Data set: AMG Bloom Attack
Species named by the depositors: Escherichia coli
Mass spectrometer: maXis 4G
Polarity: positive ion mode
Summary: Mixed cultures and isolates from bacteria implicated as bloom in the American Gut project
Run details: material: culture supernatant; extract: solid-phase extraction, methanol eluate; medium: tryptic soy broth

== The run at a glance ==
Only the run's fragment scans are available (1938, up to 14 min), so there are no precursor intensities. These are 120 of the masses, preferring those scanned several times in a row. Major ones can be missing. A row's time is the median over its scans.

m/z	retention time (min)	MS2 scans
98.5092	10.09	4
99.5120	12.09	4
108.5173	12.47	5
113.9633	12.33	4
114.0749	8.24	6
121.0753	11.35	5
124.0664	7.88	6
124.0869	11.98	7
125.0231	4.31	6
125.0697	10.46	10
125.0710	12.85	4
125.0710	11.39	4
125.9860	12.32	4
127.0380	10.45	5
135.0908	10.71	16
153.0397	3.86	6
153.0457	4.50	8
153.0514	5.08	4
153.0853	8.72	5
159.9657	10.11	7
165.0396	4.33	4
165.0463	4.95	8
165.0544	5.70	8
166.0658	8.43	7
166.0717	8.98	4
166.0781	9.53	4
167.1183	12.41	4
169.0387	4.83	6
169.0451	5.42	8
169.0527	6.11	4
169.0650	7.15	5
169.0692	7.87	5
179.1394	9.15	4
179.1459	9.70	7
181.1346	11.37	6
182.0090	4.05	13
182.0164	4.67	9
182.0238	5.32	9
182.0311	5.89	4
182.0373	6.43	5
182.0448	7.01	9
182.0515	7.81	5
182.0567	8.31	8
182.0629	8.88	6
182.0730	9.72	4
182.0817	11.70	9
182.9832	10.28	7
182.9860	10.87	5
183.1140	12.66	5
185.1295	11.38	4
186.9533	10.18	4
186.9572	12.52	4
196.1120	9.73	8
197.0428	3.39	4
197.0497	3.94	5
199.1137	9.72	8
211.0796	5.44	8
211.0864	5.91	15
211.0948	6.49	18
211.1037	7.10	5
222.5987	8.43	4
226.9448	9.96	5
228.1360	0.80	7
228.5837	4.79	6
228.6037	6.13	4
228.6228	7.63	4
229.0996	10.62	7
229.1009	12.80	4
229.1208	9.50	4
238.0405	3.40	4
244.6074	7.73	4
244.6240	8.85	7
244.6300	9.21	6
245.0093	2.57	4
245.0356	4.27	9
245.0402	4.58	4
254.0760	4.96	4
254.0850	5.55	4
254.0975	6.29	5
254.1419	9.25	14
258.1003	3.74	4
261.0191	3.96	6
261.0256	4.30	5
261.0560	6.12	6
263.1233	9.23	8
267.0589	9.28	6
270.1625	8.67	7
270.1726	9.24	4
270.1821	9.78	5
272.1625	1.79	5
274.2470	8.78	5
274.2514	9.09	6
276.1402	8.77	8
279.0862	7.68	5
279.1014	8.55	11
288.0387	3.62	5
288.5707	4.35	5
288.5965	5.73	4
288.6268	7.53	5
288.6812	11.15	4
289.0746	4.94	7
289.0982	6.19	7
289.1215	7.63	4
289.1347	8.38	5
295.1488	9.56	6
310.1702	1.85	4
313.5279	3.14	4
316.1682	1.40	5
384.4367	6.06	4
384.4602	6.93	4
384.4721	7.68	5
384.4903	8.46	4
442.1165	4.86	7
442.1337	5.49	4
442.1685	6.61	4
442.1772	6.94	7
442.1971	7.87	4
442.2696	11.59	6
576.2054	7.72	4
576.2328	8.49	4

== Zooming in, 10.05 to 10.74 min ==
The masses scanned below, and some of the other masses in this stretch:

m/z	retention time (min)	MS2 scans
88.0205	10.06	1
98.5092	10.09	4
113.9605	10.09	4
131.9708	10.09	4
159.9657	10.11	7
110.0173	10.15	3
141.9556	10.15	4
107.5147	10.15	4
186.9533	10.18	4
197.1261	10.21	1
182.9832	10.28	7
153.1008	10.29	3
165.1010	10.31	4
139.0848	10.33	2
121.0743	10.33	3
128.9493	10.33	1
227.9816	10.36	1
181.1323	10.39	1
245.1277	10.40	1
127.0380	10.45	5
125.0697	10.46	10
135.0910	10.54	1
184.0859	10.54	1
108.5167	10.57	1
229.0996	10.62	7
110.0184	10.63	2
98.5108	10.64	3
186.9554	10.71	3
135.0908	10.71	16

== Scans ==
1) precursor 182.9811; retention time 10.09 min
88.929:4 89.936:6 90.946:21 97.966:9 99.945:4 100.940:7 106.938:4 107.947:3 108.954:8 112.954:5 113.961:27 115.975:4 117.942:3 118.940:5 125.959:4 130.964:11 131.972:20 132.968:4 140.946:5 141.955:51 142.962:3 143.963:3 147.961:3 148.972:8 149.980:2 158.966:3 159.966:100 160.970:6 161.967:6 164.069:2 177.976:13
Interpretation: Reads as inorganic or metal-containing ion.

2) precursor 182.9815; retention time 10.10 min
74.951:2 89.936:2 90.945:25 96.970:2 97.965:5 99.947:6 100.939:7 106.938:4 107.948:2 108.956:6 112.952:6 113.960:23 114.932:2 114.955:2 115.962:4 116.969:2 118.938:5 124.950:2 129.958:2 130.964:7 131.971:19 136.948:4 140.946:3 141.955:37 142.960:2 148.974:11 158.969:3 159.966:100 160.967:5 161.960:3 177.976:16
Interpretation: Reads as inorganic or metal-containing ion.

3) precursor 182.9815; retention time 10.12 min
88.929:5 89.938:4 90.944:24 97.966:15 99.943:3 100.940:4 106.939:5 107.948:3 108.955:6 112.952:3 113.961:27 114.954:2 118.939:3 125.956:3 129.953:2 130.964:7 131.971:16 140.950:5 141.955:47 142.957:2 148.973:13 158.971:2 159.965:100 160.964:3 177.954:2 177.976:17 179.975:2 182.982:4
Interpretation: Reads as inorganic or metal-containing ion.

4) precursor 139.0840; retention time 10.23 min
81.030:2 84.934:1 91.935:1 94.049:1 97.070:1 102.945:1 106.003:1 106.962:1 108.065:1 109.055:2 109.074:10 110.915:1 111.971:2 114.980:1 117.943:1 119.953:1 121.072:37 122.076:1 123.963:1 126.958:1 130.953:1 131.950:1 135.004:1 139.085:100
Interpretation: Mass differences fit H2O to 121.072, CH2O to 109.074. Candidate ion formulas, none certain: C5H12N2NaO+, score 0.11.

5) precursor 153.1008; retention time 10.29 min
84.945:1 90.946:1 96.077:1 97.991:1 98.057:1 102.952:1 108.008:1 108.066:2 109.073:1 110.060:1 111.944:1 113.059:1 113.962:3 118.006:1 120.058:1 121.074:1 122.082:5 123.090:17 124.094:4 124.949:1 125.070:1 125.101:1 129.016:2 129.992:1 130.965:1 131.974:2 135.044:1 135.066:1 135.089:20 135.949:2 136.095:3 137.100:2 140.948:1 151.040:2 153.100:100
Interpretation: Composition C8H13N2O+; not identified further. A better scan would help confirm this.

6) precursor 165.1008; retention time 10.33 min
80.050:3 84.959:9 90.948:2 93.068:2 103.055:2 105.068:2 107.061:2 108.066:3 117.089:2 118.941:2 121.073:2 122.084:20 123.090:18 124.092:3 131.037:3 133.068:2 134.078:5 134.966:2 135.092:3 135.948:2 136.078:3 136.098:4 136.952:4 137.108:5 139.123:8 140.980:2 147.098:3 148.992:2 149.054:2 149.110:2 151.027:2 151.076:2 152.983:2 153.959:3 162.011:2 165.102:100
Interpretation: Ion formula probably C9H13N2O+. A better scan would help confirm this.

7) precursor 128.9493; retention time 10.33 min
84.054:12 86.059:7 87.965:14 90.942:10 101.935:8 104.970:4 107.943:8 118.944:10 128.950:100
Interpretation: Ion formula probably C2H3Cl2O2+. A better scan would help confirm this.

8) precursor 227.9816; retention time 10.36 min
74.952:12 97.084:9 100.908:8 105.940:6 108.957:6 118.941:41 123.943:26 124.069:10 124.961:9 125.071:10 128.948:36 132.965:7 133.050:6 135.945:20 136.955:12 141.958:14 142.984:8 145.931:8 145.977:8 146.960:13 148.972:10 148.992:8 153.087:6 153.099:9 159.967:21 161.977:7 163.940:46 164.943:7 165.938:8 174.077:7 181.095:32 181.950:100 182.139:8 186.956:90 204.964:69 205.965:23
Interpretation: Reads as inorganic or metal-containing ion.

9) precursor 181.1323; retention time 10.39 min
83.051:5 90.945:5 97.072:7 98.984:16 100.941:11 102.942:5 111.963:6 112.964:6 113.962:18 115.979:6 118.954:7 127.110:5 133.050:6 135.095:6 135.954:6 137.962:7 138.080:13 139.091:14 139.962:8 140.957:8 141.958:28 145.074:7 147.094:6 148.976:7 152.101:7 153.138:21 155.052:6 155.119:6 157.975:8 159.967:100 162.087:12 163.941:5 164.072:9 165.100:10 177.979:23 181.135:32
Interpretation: Mass differences fit CO to 153.138.

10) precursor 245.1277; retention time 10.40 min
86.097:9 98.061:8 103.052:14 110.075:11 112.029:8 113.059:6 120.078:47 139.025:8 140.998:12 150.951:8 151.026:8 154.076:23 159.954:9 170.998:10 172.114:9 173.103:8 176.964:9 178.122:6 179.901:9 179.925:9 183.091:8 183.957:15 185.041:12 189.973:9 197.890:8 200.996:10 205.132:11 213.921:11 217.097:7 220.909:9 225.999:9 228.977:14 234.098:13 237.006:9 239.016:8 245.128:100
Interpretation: Composition C14H17N2O2+; not identified further. A better scan would help confirm this. Much of the strong signal is not assigned to this ion.

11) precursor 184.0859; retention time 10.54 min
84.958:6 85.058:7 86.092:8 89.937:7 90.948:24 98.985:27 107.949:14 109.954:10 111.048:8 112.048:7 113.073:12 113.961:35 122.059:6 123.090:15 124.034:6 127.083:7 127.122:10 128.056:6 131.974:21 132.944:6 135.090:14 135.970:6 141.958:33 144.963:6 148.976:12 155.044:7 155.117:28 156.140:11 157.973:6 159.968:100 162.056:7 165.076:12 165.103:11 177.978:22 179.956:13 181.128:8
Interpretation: Reads as inorganic or metal-containing ion. A better scan would help confirm this.

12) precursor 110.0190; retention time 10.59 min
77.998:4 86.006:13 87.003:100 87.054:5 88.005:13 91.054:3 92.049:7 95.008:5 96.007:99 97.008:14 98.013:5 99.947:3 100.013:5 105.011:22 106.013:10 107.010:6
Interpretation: Reads as inorganic or metal-containing ion. A better scan would help confirm this.

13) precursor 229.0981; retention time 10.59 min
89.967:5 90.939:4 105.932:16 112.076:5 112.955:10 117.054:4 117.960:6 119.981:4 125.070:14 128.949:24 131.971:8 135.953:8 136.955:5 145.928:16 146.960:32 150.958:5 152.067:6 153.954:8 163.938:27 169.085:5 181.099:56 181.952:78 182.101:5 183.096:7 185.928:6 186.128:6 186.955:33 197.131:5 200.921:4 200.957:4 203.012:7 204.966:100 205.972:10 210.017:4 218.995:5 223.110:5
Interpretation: Ion formula probably C10H17N2O2S+. This spectrum alone may not be enough to confirm it. Much of the strong signal is not assigned to this ion.

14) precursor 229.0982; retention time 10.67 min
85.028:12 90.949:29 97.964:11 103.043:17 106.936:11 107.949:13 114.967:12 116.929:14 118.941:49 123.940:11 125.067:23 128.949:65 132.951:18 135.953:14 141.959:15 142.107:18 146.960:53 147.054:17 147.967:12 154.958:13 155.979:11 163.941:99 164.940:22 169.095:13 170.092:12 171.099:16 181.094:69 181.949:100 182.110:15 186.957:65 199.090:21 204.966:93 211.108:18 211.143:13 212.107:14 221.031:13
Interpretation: Mass differences fit CH4S to 181.094. Low-mass fragments fit 85.028 C4H5O2+.

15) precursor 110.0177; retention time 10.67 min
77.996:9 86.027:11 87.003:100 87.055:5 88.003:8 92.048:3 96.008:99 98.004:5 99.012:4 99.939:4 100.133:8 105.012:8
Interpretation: Probably not a sample metabolite as such: magnesium adduct ion, MgC2H7O2Na+.

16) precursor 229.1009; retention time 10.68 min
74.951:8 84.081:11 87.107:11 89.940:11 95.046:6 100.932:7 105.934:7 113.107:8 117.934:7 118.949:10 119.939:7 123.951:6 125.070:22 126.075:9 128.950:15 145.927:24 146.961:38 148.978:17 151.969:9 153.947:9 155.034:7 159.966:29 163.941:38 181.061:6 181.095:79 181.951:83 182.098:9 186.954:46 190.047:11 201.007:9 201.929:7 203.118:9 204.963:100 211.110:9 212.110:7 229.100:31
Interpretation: Ion formula probably C10H17N2O2S+. This spectrum alone may not be enough to confirm it. Much of the strong signal is not assigned to this ion.

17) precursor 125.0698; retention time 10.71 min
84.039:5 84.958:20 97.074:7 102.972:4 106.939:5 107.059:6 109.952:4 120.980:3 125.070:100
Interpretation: Mass differences fit H2O to 107.059, CO to 97.074.

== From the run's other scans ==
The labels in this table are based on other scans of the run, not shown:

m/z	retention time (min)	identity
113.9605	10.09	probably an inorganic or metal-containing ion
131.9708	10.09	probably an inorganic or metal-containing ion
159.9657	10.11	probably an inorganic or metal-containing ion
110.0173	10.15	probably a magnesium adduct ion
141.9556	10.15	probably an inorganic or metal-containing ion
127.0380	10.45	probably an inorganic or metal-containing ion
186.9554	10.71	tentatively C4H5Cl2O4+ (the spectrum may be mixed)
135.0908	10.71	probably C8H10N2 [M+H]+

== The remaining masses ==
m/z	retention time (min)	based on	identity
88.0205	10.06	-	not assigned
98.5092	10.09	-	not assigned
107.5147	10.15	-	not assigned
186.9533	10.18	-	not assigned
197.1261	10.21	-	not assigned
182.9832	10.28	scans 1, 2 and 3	probably an inorganic or metal-containing ion
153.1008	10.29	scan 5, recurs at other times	probably C8H13N2O+ (perhaps background, or a peak's tail)
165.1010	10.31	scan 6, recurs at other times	tentatively C9H13N2O+ (perhaps background, or a peak's tail)
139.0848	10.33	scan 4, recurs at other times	not assigned (perhaps background, or a peak's tail)
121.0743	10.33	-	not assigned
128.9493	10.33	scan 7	tentatively C2H3Cl2O2+
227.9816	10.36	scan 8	probably an inorganic or metal-containing ion
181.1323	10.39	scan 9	not assigned
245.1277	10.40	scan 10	probably C14H17N2O2+ (the spectrum may be mixed)
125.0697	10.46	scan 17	not assigned
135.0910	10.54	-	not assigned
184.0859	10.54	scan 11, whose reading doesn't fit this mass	not assigned
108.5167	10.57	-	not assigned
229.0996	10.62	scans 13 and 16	tentatively C10H17N2O2S+ (the spectrum may be mixed)
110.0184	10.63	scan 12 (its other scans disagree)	probably an inorganic or metal-containing ion
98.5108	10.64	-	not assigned